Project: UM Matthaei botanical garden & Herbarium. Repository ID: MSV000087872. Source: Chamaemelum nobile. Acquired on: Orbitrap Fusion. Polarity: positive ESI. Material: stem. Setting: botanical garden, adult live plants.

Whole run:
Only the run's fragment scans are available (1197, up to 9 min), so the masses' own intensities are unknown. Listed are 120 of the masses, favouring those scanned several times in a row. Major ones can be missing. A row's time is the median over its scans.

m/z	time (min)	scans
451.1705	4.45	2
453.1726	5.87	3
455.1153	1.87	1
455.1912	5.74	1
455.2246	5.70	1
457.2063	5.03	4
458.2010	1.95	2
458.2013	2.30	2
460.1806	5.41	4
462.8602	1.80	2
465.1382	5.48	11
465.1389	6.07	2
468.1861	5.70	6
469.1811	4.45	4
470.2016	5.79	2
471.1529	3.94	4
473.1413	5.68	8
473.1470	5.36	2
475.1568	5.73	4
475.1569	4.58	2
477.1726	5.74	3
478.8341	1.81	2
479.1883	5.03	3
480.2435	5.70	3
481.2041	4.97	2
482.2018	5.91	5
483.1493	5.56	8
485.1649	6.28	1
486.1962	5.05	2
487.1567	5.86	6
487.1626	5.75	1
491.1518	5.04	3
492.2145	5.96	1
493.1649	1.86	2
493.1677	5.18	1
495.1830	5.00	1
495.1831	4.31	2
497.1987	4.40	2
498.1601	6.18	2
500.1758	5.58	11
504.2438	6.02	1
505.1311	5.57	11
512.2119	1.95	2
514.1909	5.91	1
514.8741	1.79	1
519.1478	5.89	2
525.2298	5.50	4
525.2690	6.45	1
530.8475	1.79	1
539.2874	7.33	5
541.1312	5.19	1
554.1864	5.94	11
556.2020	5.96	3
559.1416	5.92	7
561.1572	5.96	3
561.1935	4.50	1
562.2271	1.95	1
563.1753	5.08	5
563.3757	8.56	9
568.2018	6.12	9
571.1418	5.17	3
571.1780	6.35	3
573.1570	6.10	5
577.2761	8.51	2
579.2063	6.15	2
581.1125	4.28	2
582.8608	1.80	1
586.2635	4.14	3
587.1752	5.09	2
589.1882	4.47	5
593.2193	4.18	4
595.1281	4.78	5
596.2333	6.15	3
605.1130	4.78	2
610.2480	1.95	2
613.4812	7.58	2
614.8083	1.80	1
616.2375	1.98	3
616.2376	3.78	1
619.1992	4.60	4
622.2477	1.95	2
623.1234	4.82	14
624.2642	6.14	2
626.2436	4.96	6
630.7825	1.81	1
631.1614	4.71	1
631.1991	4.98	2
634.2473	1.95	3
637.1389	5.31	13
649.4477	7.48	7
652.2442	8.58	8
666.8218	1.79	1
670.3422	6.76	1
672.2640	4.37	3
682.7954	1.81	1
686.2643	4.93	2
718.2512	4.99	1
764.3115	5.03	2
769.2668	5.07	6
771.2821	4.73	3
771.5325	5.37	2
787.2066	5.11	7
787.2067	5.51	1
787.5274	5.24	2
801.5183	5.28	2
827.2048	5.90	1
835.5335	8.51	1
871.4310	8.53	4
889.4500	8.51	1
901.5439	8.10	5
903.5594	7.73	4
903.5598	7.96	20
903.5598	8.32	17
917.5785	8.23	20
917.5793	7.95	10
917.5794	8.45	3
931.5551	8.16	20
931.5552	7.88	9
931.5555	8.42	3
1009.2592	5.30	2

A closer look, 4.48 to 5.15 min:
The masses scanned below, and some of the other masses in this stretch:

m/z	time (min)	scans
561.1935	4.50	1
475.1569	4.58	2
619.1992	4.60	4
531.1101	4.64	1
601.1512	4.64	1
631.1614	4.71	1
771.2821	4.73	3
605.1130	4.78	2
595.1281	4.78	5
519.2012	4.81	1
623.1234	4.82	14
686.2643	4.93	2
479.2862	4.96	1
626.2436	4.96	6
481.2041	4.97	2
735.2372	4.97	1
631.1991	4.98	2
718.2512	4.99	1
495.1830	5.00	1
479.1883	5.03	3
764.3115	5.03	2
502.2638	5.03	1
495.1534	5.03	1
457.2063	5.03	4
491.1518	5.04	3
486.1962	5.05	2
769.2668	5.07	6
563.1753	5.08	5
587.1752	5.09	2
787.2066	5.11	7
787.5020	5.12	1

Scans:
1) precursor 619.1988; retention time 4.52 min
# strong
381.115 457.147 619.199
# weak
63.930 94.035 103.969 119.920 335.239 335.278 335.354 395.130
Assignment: Tentative composition C28H36NaO14+. Estimated probability 0.66.
Annotated peaks: 619.199 C28H36NaO14+ precursor; 457.147 C22H26NaO9+ loss of C6H10O5; 395.130 C17H24NaO9+; 381.115 C16H22NaO9+; 335.239 C24H31O+

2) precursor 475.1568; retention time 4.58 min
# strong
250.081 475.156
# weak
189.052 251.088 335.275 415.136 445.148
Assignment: C22H28NaO10+; most likely C22H28O10 as [M+Na]+. No structure assigned. Estimated probability 0.75.
Possible structures for C22H28O10 [M+Na]+ (probability): COc1cc(C(=O)C(CO)Oc2c(OC)cc(CC(O)CO)cc2OC)cc(OC)c1O (in silico) 0.15; something else 0.85
Annotated peaks: 475.156 C22H28NaO10+ precursor; 445.148 C21H26NaO9+ loss of CH2O; 415.136 C20H24NaO8+ loss of C2H4O2; 251.088 C11H16NaO5+; 250.081 C11H15NaO5+•; 189.052 C9H10NaO3+

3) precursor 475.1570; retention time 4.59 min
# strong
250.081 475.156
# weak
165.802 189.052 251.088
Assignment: C22H28NaO10+; most likely C22H28O10 as [M+Na]+. No structure assigned. Estimated probability 0.77.
Possible structures for C22H28O10 [M+Na]+ (probability): COc1cc(C(=O)C(CO)Oc2c(OC)cc(CC(O)CO)cc2OC)cc(OC)c1O (in silico) 0.15; something else 0.85
Annotated peaks: 475.156 C22H28NaO10+ precursor; 251.088 C11H16NaO5+; 250.081 C11H15NaO5+•; 189.052 C9H10NaO3+

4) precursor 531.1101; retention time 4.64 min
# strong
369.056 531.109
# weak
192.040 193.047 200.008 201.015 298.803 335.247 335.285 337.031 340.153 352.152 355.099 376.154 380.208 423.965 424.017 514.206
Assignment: Tentative composition C23H24NaO13+.

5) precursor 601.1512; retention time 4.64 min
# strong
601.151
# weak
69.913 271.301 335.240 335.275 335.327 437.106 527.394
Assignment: Tentative composition C27H30NaO14+.

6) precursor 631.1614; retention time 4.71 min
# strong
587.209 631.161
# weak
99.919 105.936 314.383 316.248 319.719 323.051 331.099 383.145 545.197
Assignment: Tentative composition C28H32NaO15+. A better scan would help confirm this.

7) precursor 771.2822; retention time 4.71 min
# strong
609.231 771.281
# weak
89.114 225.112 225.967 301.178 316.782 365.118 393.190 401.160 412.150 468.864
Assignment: C37H48NaO16+; most likely C37H48O16 as [M+Na]+. No structure assigned. A better scan would help confirm this. Estimated probability 0.92.
Possible structures for C37H48O16 [M+Na]+ (probability): COc1cc(C(O)C(CO)Oc2c(OC)cc(C3Oc4c(OC)cc(CCCO)cc4C3CO)cc2OC)ccc1OC1OC(CO)C(O)C(O)C1O (in silico) 0.11; COc1cc(CC2COC(c3cc(OC)c(OC(CO)C(O)c4ccc(OC5OC(CO)C(O)C(O)C5O)c(OC)c4)c(OC)c3)C2CO)ccc1O (in silico) 0.06; something else 0.83
Annotated peaks: 771.281 C37H48NaO16+ precursor; 609.231 C31H38NaO11+ loss of C6H10O5; 412.150 C21H25NaO7+•; 401.160 C22H25O7+; 365.118 C25H17O3+; 301.178 C17H26NaO3+; 225.112 C12H17O4+

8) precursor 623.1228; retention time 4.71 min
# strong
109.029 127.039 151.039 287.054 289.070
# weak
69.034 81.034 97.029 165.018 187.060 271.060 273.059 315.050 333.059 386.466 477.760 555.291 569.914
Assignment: Tentative composition C27H27O17+. Estimated probability 0.71.
Annotated peaks: 315.050 C16H11O7+; 289.070 C15H13O6+; 287.054 C15H11O6+; 271.060 C15H11O5+; 187.060 C8H11O5+; 165.018 C8H5O4+; 151.039 C8H7O3+; 127.039 C6H7O3+; 109.029 C6H5O2+; 97.029 C5H5O2+; 81.034 C5H5O+; 69.034 C4H5O+

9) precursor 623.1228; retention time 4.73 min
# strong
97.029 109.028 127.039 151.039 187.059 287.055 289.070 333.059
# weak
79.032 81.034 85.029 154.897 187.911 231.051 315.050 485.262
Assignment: Tentative composition C27H27O17+. Estimated probability 0.71.
Annotated peaks: 333.059 C16H13O8+; 315.050 C16H11O7+; 289.070 C15H13O6+; 287.055 C15H11O6+; 231.051 C9H11O7+; 151.039 C8H7O3+; 127.039 C6H7O3+; 109.028 C6H5O2+; 97.029 C5H5O2+; 85.029 C4H5O2+; 81.034 C5H5O+

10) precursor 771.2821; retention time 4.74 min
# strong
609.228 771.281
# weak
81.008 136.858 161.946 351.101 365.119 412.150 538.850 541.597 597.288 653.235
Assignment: Ion formula C37H48NaO16+; adduct and structure open. A better scan would help confirm this.

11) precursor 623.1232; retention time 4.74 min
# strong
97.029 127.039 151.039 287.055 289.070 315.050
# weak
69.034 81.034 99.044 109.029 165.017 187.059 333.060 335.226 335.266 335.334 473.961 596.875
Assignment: Tentative composition C27H27O17+. Estimated probability 0.71.
Annotated peaks: 333.060 C16H13O8+; 315.050 C16H11O7+; 289.070 C15H13O6+; 287.055 C15H11O6+; 187.059 C8H11O5+; 151.039 C8H7O3+; 127.039 C6H7O3+; 109.029 C6H5O2+; 99.044 C5H7O2+; 97.029 C5H5O2+; 81.034 C5H5O+; 69.034 C4H5O+

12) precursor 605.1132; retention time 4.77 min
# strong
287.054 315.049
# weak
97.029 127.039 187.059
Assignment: Tentative composition C27H25O16+. A better scan would help confirm this. Estimated probability 0.55.
Annotated peaks: 315.049 C16H11O7+; 287.054 C15H11O6+; 127.039 C6H7O3+; 97.029 C5H5O2+

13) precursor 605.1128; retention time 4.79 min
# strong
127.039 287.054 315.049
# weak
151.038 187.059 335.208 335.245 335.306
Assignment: Tentative composition C27H25O16+. A better scan would help confirm this. Estimated probability 0.70.
Annotated peaks: 315.049 C16H11O7+; 287.054 C15H11O6+; 151.038 C8H7O3+; 127.039 C6H7O3+

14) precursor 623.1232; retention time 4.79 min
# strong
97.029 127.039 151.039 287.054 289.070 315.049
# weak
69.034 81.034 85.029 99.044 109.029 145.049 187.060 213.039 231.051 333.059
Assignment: Tentative composition C27H27O17+. Estimated probability 0.71.
Annotated peaks: 315.049 C16H11O7+; 289.070 C15H13O6+; 287.054 C15H11O6+; 231.051 C9H11O7+; 213.039 C9H9O6+; 187.060 C8H11O5+; 151.039 C8H7O3+; 145.049 C6H9O4+; 127.039 C6H7O3+; 109.029 C6H5O2+; 99.044 C5H7O2+; 97.029 C5H5O2+; 85.029 C4H5O2+; 81.034 C5H5O+; 69.034 C4H5O+

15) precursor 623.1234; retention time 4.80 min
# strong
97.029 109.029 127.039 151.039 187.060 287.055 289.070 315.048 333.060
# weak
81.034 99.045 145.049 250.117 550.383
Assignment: Tentative composition C27H27O17+. Estimated probability 0.71.
Annotated peaks: 333.060 C16H13O8+; 289.070 C15H13O6+; 287.055 C15H11O6+; 187.060 C8H11O5+; 151.039 C8H7O3+; 145.049 C6H9O4+; 127.039 C6H7O3+; 109.029 C6H5O2+; 99.045 C5H7O2+; 97.029 C5H5O2+; 81.034 C5H5O+

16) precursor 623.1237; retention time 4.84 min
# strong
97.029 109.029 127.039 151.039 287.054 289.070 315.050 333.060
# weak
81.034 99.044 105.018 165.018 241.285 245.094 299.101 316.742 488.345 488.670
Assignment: Tentative composition C27H27O17+. Estimated probability 0.71.
Annotated peaks: 333.060 C16H13O8+; 315.050 C16H11O7+; 289.070 C15H13O6+; 287.054 C15H11O6+; 165.018 C8H5O4+; 151.039 C8H7O3+; 127.039 C6H7O3+; 109.029 C6H5O2+; 105.018 C3H5O4+; 99.044 C5H7O2+; 97.029 C5H5O2+; 81.034 C5H5O+

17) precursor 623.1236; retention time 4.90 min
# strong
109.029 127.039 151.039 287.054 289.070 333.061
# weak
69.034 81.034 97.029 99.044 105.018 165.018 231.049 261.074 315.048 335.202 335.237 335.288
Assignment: Tentative composition C27H27O17+. Estimated probability 0.71.
Annotated peaks: 333.061 C16H13O8+; 289.070 C15H13O6+; 287.054 C15H11O6+; 231.049 C9H11O7+; 165.018 C8H5O4+; 151.039 C8H7O3+; 127.039 C6H7O3+; 109.029 C6H5O2+; 105.018 C3H5O4+; 99.044 C5H7O2+; 97.029 C5H5O2+; 81.034 C5H5O+; 69.034 C4H5O+

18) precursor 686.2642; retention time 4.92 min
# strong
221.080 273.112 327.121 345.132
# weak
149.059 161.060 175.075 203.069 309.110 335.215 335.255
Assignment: C31H44NO16+; most likely C31H40O16 as [M+NH4]+. No structure assigned. Estimated probability 0.98. Class: 2-arylbenzofuran flavonoids.
Possible structures for C31H40O16 [M+NH4]+ (probability): COc1cc(C2Oc3c(OC4OC(CO)C(O)C(O)C4O)cc(CCC=O)cc3C2CO)ccc1OC1OC(CO)C(O)C(O)C1O (in silico) 0.07; COc1cc(C2Oc3c(OC)cc(C=COC4OC(CO)C(O)C(O)C4O)cc3C2CO)ccc1OC1OC(CO)C(O)C(O)C1O 0.06; something else 0.87
Annotated peaks: 345.132 C19H21O6+; 273.112 C16H17O4+; 221.080 C12H13O4+; 175.075 C11H11O2+; 161.060 C10H9O2+; 149.059 C9H9O2+

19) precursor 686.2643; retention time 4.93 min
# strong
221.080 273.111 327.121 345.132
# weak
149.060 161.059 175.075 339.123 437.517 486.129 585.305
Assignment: C31H44NO16+; most likely C31H40O16 as [M+NH4]+. No structure assigned. Estimated probability 0.98. Class: 2-arylbenzofuran flavonoids.
Possible structures for C31H40O16 [M+NH4]+ (probability): COc1cc(C2Oc3c(OC4OC(CO)C(O)C(O)C4O)cc(CCC=O)cc3C2CO)ccc1OC1OC(CO)C(O)C(O)C1O (in silico) 0.07; COc1cc(C2Oc3c(OC)cc(C=COC4OC(CO)C(O)C(O)C4O)cc3C2CO)ccc1OC1OC(CO)C(O)C(O)C1O 0.06; something else 0.87
Annotated peaks: 345.132 C19H21O6+; 339.123 C20H19O5+; 273.111 C16H17O4+; 175.075 C11H11O2+; 161.059 C10H9O2+; 149.060 C9H9O2+

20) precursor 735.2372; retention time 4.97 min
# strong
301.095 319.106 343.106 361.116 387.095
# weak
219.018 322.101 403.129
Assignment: Tentative formulas, best first: C32H44KN2O15+ 0.12.

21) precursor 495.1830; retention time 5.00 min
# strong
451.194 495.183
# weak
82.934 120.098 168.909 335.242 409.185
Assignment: C22H32NaO11+; most likely C22H32O11 as [M+Na]+. No structure assigned. A better scan would help confirm this. Estimated probability 0.90.
Annotated peaks: 495.183 C22H32NaO11+ precursor; 451.194 C21H32NaO9+ loss of CO2; 409.185 C19H30NaO8+ loss of C3H2O3

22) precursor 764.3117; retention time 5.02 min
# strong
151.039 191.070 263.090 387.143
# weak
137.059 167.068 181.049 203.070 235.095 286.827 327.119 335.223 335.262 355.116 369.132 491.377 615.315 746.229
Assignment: [M+NH4]+ of C37H46O16; a weak lead is COc1cc(C2OC(c3cc(OC)c(OC(CO)C(O)c4ccc(OC5OC(CO)C(O)C(O)C5O)c(OC)c4)c(OC)c3)C3COCC23)ccc1O or something close to it. Estimated probability 0.52. Class: Lignan glycosides.
Annotated peaks: 615.315 C34H47O10+ loss of C3H3NO6; 387.143 C21H23O7+; 369.132 C21H21O6+; 355.116 C20H19O6+; 335.262 C24H33N+•; 335.223 C20H31O4+; 263.090 C14H15O5+; 203.070 C12H11O3+; 191.070 C11H11O3+; 181.049 C9H9O4+; 151.039 C8H7O3+; 137.059 C8H9O2+

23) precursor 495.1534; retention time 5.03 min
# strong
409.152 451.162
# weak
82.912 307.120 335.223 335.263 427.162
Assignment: Neutral losses: C3H2O3 to 409.152. Tentative formulas, best first: C22H28N2O9P+ 0.10.

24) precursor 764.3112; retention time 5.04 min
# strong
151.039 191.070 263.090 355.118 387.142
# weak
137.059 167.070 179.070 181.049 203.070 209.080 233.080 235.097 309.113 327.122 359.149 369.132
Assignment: [M+NH4]+ of C37H46O16; a weak lead is COc1cc(C2OC(c3cc(OC)c(OC(CO)C(O)c4ccc(OC5OC(CO)C(O)C(O)C5O)c(OC)c4)c(OC)c3)C3COCC23)ccc1O or something close to it. Estimated probability 0.52. Class: Lignan glycosides.
Annotated peaks: 387.142 C21H23O7+; 369.132 C21H21O6+; 359.149 C20H23O6+; 355.118 C20H19O6+; 327.122 C19H19O5+; 309.113 C19H17O4+; 263.090 C14H15O5+; 235.097 C13H15O4+; 233.080 C13H13O4+; 209.080 C11H13O4+; 203.070 C12H11O3+; 191.070 C11H11O3+; 181.049 C9H9O4+; 179.070 C10H11O3+; 167.070 C9H11O3+; 151.039 C8H7O3+; 137.059 C8H9O2+

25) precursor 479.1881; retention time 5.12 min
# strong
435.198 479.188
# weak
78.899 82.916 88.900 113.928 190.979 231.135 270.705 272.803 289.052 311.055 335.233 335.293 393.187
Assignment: C22H32NaO10+; most likely C22H32O10 as [M+Na]+. No structure assigned. A better scan would help confirm this. Estimated probability 0.92.
Possible structures for C22H32O10 [M+Na]+ (probability): CC1=CC(=O)CC(C)(C)C1C=CC(C)OC1OC(COC(=O)CC(=O)O)C(O)C(O)C1O (in silico) 0.14; something else 0.86
Annotated peaks: 479.188 C22H32NaO10+ precursor; 435.198 C21H32NaO8+ loss of CO2; 393.187 C19H30NaO7+ loss of C3H2O3; 289.052 C9H14NaO9+ loss of C13H18O; 231.135 C13H20NaO2+

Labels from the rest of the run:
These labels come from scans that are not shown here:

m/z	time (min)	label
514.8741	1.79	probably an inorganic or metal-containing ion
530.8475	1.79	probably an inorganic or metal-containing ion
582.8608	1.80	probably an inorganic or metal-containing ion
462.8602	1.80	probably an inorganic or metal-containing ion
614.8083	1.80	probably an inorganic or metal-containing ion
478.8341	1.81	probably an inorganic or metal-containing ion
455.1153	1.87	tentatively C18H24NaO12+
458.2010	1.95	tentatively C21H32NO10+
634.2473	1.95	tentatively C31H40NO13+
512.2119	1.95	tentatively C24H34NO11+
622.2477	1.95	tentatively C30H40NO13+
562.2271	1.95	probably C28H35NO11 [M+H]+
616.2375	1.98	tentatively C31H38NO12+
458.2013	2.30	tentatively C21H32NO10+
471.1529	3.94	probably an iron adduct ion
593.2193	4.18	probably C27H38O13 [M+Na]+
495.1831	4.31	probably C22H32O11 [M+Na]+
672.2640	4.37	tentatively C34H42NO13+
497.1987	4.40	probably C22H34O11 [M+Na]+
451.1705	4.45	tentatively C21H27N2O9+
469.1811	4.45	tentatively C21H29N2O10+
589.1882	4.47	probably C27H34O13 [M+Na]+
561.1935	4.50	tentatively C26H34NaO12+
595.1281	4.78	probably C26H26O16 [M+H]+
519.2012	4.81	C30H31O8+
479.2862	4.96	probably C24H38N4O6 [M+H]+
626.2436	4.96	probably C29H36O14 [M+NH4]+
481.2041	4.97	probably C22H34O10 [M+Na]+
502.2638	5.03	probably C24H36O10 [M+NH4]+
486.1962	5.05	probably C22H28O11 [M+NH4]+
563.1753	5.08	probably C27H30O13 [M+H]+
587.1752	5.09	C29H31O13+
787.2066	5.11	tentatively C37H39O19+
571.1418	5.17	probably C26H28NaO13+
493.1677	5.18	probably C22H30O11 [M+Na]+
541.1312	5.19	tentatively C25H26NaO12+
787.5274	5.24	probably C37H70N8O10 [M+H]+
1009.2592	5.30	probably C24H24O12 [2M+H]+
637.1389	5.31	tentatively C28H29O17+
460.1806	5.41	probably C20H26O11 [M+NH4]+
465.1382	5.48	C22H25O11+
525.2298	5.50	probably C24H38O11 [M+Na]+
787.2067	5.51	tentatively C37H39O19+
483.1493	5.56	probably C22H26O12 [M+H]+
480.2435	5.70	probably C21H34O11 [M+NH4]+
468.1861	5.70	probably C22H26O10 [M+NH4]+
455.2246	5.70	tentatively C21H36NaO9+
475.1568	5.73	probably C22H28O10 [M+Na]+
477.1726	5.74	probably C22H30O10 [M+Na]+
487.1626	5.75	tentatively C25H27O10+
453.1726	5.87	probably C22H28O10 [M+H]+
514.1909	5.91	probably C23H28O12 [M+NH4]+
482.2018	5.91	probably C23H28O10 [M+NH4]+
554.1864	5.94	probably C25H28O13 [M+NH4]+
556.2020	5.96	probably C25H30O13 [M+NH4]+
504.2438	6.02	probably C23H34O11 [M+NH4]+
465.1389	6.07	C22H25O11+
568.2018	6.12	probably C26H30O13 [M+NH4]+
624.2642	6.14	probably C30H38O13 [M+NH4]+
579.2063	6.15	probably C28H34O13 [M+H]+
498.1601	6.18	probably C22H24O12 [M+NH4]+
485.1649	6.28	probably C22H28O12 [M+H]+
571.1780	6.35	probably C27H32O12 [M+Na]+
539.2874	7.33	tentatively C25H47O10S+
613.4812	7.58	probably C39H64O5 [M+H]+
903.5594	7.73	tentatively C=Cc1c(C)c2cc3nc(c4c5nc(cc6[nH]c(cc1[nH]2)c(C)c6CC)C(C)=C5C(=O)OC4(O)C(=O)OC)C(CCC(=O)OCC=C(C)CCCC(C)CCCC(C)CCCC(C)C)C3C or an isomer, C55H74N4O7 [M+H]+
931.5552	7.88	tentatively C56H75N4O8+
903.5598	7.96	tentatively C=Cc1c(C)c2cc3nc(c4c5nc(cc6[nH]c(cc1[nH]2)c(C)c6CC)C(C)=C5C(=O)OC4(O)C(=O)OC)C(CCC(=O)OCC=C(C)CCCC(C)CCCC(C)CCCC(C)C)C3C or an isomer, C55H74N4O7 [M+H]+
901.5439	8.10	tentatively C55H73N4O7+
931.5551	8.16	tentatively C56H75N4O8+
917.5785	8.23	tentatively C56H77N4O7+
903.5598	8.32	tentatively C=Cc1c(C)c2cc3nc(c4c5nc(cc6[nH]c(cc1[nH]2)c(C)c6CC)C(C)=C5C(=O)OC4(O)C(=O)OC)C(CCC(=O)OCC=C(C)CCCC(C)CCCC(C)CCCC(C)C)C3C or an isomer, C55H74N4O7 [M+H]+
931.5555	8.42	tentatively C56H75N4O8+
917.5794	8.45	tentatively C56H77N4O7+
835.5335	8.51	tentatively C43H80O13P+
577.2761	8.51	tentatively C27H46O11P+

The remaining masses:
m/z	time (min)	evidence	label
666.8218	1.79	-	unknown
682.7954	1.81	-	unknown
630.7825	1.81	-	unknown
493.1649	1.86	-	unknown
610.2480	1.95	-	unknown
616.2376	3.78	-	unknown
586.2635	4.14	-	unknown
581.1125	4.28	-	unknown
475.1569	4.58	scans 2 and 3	probably C22H28O10 [M+Na]+
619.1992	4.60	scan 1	tentatively C28H36NaO14+
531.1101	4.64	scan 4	tentatively C23H24NaO13+
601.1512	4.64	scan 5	tentatively C27H30NaO14+
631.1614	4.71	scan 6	tentatively C28H32NaO15+
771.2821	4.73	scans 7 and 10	probably C37H48O16 [M+Na]+
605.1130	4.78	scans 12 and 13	tentatively C27H25O16+
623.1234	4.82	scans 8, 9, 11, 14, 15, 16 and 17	tentatively C27H27O17+
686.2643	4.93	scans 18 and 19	probably C31H40O16 [M+NH4]+
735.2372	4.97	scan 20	unknown
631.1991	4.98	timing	probably [M+Na]+ of the molecule that gives 626.2436 (C29H36O14)
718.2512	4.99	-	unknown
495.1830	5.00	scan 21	probably C22H32O11 [M+Na]+
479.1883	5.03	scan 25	probably C22H32O10 [M+Na]+
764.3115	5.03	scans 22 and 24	tentatively COc1cc(C2OC(c3cc(OC)c(OC(CO)C(O)c4ccc(OC5OC(CO)C(O)C(O)C5O)c(OC)c4)c(OC)c3)C3COCC23)ccc1O or an isomer, C37H46O16 [M+NH4]+
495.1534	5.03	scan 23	unknown
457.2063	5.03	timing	probably [M+H]+ of the molecule that gives 479.1883 (C22H32O10)
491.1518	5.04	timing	probably [M+Na]+ of the molecule that gives 486.1962 (C22H28O11)
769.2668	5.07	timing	probably [M+Na]+ of the molecule that gives 764.3115 (C37H46O16)
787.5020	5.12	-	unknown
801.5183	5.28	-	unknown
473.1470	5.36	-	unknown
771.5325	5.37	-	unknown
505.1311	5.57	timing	probably [M+Na]+ of the molecule that gives 483.1493 (C22H26O12)
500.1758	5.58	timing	probably [M+NH4]+ of the molecule that gives 483.1493 (C22H26O12)
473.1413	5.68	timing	probably [M+Na]+ of the molecule that gives 468.1861 (C22H26O10)
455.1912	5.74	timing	probably [M+H]+ of the molecule that gives 477.1726 (C22H30O10)
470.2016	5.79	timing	probably [M+NH4]+ of the molecule that gives 475.1568 (C22H28O10)
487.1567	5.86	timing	probably [M+Na]+ of the molecule that gives 482.2018 (C23H28O10)
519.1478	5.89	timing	probably [M+Na]+ of the molecule that gives 514.1909 (C23H28O12)
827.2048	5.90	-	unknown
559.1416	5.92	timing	probably [M+Na]+ of the molecule that gives 554.1864 (C25H28O13)
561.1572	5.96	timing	probably [M+Na]+ of the molecule that gives 556.2020 (C25H30O13)
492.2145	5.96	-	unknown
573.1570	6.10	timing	probably [M+Na]+ of the molecule that gives 568.2018 (C26H30O13)
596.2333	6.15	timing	probably [M+NH4]+ of the molecule that gives 579.2063 (C28H34O13)
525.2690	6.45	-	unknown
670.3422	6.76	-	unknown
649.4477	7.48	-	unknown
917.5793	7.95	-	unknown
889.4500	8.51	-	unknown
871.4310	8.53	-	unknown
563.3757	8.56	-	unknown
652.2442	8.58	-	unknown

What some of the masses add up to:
- At 4.96 min, 2 masses probably come from one molecule, C29H36O14: 626.2436 [M+NH4]+ and 631.1991 [M+Na]+.
- At 5.03 min, 2 masses probably come from one molecule, C22H32O10: 479.1883 [M+Na]+ and 457.2063 [M+H]+.
- At 5.03 min, 2 masses probably come from one molecule, tentatively COc1cc(C2OC(c3cc(OC)c(OC(CO)C(O)c4ccc(OC5OC(CO)C(O)C(O)C5O)c(OC)c4)c(OC)c3)C3COCC23)ccc1O or an isomer (C37H46O16): 764.3115 [M+NH4]+ and 769.2668 [M+Na]+.
- At 5.05 min, 2 masses probably come from one molecule, C22H28O11: 486.1962 [M+NH4]+ and 491.1518 [M+Na]+.
- At 5.56 min, 3 masses probably come from one molecule, C22H26O12: 483.1493 [M+H]+, 505.1311 [M+Na]+ and 500.1758 [M+NH4]+.
- At 5.70 min, 2 masses probably come from one molecule, C22H26O10: 468.1861 [M+NH4]+ and 473.1413 [M+Na]+.
- At 5.73 min, 2 masses probably come from one molecule, C22H28O10: 475.1568 [M+Na]+ and 470.2016 [M+NH4]+.
- At 5.74 min, 2 masses probably come from one molecule, C22H30O10: 477.1726 [M+Na]+ and 455.1912 [M+H]+.
- At 5.91 min, 2 masses probably come from one molecule, C23H28O12: 514.1909 [M+NH4]+ and 519.1478 [M+Na]+.
- At 5.91 min, 2 masses probably come from one molecule, C23H28O10: 482.2018 [M+NH4]+ and 487.1567 [M+Na]+.
- At 5.94 min, 2 masses probably come from one molecule, C25H28O13: 554.1864 [M+NH4]+ and 559.1416 [M+Na]+.
- At 5.96 min, 2 masses probably come from one molecule, C25H30O13: 556.2020 [M+NH4]+ and 561.1572 [M+Na]+.
- At 6.12 min, 2 masses probably come from one molecule, C26H30O13: 568.2018 [M+NH4]+ and 573.1570 [M+Na]+.
- At 6.15 min, 2 masses probably come from one molecule, C28H34O13: 579.2063 [M+H]+ and 596.2333 [M+NH4]+.